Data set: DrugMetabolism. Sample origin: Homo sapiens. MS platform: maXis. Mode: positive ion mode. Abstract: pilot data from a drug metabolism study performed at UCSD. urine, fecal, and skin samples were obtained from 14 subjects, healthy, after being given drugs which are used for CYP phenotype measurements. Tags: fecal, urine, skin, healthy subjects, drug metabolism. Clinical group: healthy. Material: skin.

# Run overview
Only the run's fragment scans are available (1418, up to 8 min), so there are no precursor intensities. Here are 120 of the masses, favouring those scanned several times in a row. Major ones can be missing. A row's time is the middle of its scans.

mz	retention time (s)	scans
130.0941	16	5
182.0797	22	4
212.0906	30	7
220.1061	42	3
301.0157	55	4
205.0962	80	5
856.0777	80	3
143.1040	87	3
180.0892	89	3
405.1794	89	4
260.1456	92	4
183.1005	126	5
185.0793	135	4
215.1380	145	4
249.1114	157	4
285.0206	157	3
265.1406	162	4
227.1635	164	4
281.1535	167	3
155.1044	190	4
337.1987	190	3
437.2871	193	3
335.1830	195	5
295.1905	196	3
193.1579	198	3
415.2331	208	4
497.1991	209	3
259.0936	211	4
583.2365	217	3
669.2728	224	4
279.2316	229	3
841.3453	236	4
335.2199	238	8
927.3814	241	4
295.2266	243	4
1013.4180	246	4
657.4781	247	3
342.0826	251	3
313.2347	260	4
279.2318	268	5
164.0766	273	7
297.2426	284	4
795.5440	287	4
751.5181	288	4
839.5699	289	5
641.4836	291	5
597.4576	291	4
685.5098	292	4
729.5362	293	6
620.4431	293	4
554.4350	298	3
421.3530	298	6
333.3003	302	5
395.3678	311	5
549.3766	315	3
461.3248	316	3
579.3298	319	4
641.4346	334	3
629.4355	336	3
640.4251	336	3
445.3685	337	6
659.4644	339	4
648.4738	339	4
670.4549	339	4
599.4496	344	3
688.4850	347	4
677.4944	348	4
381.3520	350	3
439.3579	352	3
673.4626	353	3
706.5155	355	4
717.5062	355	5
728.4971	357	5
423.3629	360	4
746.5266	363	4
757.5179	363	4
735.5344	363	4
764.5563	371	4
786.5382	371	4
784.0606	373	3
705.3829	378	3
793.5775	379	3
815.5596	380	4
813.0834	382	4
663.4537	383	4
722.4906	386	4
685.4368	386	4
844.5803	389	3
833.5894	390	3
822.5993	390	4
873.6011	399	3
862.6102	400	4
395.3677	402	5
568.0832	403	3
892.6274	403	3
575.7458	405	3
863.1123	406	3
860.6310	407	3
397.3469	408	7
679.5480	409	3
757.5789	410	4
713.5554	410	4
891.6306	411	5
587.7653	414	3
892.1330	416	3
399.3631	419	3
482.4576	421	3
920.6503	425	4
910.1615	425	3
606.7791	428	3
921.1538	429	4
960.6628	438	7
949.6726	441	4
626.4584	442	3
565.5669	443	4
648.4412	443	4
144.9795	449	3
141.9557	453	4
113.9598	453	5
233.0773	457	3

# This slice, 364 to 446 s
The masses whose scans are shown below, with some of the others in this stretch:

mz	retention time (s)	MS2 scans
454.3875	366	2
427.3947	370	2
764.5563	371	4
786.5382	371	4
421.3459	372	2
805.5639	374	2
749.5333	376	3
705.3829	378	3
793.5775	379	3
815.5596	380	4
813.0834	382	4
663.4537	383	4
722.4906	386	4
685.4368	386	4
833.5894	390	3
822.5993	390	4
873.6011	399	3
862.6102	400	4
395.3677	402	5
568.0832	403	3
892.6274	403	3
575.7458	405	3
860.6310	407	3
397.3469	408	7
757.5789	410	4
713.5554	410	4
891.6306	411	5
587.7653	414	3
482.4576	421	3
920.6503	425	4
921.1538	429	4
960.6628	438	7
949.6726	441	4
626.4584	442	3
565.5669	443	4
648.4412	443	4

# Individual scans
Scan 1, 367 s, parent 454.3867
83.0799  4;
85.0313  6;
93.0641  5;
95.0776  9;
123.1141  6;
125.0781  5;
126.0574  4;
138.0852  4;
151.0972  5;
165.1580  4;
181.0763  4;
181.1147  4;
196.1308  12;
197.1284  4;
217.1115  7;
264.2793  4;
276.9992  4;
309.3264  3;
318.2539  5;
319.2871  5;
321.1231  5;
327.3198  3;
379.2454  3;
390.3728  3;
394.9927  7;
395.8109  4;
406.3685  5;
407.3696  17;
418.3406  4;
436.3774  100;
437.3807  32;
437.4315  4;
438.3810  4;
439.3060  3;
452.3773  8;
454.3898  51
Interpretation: Tentative composition C27H52NO4+. A better scan would help confirm this. (p = 0.79).
Peak assignments: 151.0972 C6H15O4+ | 196.1308 C11H18NO2+ | 406.3685 C26H48NO2+ | 436.3774 C27H50NO3+ | 454.3898 C27H52NO4+ precursor

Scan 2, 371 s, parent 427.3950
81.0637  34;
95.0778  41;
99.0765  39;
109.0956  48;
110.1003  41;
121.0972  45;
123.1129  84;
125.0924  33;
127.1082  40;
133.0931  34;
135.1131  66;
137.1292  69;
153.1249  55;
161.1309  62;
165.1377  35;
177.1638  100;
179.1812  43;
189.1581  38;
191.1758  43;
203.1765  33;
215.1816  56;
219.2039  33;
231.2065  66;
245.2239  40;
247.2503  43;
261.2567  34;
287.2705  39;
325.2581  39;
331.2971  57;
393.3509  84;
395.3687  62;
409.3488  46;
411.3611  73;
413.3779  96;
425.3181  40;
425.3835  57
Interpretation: Tentative composition C30H51O+. Much of the strong signal is not assigned to this ion.

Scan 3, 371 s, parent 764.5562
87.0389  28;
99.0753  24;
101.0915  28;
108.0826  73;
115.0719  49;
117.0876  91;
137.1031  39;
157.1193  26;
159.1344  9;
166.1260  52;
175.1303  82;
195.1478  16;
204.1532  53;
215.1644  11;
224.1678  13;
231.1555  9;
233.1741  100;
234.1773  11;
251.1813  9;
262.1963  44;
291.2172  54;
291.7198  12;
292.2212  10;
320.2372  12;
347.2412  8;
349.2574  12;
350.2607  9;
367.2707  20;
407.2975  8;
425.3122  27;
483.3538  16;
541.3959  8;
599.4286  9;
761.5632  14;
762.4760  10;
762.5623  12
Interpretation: Tentative composition C42H79NNaO9+. This ion alone may not settle the call. Much of the strong signal is not assigned to this ion.

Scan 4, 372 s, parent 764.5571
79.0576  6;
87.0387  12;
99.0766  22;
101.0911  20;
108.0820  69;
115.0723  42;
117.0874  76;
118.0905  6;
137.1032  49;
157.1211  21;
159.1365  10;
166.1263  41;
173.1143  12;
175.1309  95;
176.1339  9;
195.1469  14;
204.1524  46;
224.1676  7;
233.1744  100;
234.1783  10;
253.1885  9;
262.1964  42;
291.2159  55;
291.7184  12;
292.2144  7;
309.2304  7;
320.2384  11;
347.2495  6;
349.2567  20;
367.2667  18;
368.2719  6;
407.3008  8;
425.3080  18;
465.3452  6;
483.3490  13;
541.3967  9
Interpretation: Probably HexCer 36:2;O3, C42H79NO9, as [M+Na]+. This ion alone may not settle the call. (p = 0.74).
Peak assignments: 108.0820 C7H10N+ | 157.1211 C9H17O2+ | 159.1365 C9H19O2+ | 175.1309 C9H19O3+ | 233.1744 C12H25O4+ | 291.2159 C15H31O5+ | 349.2567 C18H37O6+ | 367.2667 C18H39O7+ | 407.3008 C21H43O7+ | 425.3080 C21H45O8+ | 483.3490 C24H51O9+

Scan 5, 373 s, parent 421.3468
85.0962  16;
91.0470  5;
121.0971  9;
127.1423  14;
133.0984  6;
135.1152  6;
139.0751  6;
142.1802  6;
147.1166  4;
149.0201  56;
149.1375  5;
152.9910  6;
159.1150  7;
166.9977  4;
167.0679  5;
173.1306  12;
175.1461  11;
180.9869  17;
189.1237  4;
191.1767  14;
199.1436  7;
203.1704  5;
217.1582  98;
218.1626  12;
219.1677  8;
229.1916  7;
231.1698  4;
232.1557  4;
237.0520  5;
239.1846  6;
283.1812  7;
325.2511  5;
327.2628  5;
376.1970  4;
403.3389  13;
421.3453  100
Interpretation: Tentative composition C30H45O+. A better scan would help confirm this. (p = 0.80).
Structure candidates for C30H46O2 [M+H-H2O]+, most likely first: CC(C)C1C(O)CC2(C)CCC3(C)C(=CCC4C5(C)C=CC(=O)C(C)(C)C5CCC43C)C12: 10% | none of these: 90%
Peak assignments: 135.1152 C10H15+ | 147.1166 C11H15+ | 159.1150 C12H15+ | 173.1306 C13H17+ | 175.1461 C13H19+ | 191.1767 C14H23+ | 217.1582 C15H21O+ | 229.1916 C17H25+ | 325.2511 C23H33O+ | 421.3453 C30H45O+ precursor

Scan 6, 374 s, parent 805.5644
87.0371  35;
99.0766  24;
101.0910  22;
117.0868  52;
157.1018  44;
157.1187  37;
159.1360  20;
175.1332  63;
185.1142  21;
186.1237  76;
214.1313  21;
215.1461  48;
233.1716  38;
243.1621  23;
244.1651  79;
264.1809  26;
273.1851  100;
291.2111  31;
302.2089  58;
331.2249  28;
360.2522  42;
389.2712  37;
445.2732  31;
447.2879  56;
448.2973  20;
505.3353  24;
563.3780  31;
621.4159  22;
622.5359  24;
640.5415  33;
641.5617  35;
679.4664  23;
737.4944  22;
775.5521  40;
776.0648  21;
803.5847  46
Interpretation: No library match. No formula scored well. Precursor loses CH2O to 775.5521, C5H8 to 737.4944.

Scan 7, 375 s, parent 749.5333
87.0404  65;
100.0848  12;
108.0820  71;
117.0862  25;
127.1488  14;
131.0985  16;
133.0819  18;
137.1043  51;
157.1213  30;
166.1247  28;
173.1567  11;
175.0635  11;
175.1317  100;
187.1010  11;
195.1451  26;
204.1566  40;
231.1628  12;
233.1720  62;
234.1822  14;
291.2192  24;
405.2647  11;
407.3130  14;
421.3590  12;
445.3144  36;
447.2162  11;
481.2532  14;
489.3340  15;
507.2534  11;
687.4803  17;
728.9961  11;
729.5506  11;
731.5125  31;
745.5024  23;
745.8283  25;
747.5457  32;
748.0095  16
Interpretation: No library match. No formula scored well. Fragments with one fitting formula: 127.1488 C9H19+, 108.0820 C7H10N+, 100.0848 C4H10N3+.

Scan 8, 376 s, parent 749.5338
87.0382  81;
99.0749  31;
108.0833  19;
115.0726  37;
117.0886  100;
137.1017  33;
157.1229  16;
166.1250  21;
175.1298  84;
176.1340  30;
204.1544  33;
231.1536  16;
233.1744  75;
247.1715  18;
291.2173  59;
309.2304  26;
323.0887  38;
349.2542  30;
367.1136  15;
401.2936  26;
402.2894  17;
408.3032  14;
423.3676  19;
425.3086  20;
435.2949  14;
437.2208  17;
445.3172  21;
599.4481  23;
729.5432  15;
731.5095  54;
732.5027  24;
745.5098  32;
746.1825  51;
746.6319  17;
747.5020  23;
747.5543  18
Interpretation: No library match. No formula scored well. Precursor loses NH3 to 732.5027. Fragments with one fitting formula: 157.1229 C9H17O2+.

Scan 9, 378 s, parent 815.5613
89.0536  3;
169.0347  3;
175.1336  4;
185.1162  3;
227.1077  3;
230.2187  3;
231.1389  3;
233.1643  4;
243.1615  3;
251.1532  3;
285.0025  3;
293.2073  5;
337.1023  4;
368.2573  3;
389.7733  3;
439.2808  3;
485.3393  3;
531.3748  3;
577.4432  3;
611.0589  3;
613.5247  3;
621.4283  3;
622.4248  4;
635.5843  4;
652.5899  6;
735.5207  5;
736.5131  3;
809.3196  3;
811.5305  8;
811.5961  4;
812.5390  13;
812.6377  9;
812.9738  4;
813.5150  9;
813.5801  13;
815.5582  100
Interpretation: Tentative composition C46H81NaO8P+. This ion alone may not settle the call.

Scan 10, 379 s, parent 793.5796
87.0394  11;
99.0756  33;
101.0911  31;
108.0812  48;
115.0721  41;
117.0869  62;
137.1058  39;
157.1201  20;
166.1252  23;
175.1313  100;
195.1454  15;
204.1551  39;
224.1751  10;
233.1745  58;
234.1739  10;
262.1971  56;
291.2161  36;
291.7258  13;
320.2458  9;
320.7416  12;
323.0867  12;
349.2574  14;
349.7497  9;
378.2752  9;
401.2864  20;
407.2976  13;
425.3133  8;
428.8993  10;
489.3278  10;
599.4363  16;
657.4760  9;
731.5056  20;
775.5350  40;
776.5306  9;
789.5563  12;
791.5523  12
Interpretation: Tentative composition C44H83NaO8P+. This ion alone may not settle the call. Much of the strong signal is not assigned to this ion.

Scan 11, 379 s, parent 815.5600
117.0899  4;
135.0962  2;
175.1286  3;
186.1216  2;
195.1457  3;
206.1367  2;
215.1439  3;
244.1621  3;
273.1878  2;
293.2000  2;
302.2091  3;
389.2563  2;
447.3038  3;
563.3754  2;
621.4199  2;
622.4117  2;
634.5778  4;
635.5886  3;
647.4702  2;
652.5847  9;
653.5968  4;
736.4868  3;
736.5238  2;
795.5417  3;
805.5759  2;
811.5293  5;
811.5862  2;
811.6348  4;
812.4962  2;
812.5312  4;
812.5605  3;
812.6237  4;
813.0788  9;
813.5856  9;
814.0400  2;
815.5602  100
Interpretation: Tentative composition C46H81NaO8P+. This ion alone may not settle the call.

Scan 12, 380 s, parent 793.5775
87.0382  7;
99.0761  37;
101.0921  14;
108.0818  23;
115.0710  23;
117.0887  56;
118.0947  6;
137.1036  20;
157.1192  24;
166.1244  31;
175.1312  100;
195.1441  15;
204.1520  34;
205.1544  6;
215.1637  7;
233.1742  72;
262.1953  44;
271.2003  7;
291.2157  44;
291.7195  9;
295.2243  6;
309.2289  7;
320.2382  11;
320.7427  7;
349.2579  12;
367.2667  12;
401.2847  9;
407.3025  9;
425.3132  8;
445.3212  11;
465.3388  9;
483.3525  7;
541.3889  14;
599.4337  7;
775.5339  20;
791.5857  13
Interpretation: Tentative composition C44H83NaO8P+. This ion alone may not settle the call.

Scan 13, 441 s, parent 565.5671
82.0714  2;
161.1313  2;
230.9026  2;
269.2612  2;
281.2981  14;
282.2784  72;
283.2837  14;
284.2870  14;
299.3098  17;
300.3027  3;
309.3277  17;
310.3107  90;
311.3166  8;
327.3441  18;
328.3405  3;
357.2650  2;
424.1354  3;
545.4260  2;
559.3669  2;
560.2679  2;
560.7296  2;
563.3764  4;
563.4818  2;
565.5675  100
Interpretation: Likely N-[2-(hexadecanoylamino)ethyl]octadecanamide, CCCCCCCCCCCCCCCCCC(=O)NCCNC(=O)CCCCCCCCCCCCCCC or a close isomer (C36H72N2O2, [M+H]+). (p = 0.71).
Peak assignments: 282.2784 C18H36NO+ | 309.3277 C20H41N2+ | 310.3107 C20H40NO+ | 565.5675 C36H73N2O2+ precursor

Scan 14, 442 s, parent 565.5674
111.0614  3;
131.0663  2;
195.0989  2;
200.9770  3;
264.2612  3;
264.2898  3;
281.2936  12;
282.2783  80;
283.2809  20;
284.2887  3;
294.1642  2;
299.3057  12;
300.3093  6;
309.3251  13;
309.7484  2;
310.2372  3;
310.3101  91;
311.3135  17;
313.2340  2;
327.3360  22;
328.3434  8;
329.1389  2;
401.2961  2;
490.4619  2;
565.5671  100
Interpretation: Likely N-[2-(hexadecanoylamino)ethyl]octadecanamide, CCCCCCCCCCCCCCCCCC(=O)NCCNC(=O)CCCCCCCCCCCCCCC or a close isomer (C36H72N2O2, [M+H]+). (p = 0.72).
Peak assignments: 281.2936 C18H37N2+ | 282.2783 C18H36NO+ | 299.3057 C18H39N2O+ | 309.3251 C20H41N2+ | 310.3101 C20H40NO+ | 327.3360 C20H43N2O+ | 565.5671 C36H73N2O2+ precursor

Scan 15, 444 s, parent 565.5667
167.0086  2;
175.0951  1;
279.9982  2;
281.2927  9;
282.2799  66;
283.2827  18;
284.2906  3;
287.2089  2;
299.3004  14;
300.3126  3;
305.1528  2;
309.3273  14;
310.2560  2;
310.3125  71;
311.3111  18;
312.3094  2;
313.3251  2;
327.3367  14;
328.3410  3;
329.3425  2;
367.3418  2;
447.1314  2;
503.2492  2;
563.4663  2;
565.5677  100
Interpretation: Composition C36H73N2O2+; not identified further.

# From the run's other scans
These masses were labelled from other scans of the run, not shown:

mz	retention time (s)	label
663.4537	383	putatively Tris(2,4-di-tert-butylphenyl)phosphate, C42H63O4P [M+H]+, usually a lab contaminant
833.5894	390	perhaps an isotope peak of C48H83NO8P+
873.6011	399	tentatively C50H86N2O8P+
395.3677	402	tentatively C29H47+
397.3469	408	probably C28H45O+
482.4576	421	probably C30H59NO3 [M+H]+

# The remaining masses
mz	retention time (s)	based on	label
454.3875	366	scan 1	tentatively C27H52NO4+
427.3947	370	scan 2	tentatively C30H51O+ (the spectrum may be mixed)
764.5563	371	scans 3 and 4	likely HexCer 36:2;O3, C42H79NO9 [M+Na]+
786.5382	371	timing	probably [M+2Na-H]+ of the molecule that gives 764.5563 (likely HexCer 36:2;O3)
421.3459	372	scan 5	tentatively C30H45O+
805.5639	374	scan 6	unknown
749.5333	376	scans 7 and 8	unknown
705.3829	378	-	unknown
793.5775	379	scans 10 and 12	tentatively C44H83NaO8P+ (the spectrum may be mixed)
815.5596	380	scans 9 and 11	tentatively C46H81NaO8P+
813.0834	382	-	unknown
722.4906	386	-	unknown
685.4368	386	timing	probably [M+Na]+ of the molecule that gives 663.4537 (putatively Tris(2,4-di-tert-butylphenyl)phosphate), usually a lab contaminant
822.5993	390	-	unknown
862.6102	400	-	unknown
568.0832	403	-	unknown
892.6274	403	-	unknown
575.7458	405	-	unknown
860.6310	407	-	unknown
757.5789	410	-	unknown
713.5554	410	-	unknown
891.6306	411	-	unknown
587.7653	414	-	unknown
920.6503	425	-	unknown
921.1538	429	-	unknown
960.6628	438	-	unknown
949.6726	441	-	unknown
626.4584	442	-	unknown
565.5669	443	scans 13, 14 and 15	likely N-[2-(hexadecanoylamino)ethyl]octadecanamide or an isomer, C36H72N2O2 [M+H]+, usually a lab contaminant
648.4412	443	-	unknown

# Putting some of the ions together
- At 371 s, 2 masses probably come from one molecule, likely HexCer 36:2;O3 (C42H79NO9): 764.5563 [M+Na]+ and 786.5382 [M+2Na-H]+.
- At 383 s, 2 masses probably come from one molecule, putatively Tris(2,4-di-tert-butylphenyl)phosphate (C42H63O4P), usually a lab contaminant: 663.4537 [M+H]+ and 685.4368 [M+Na]+.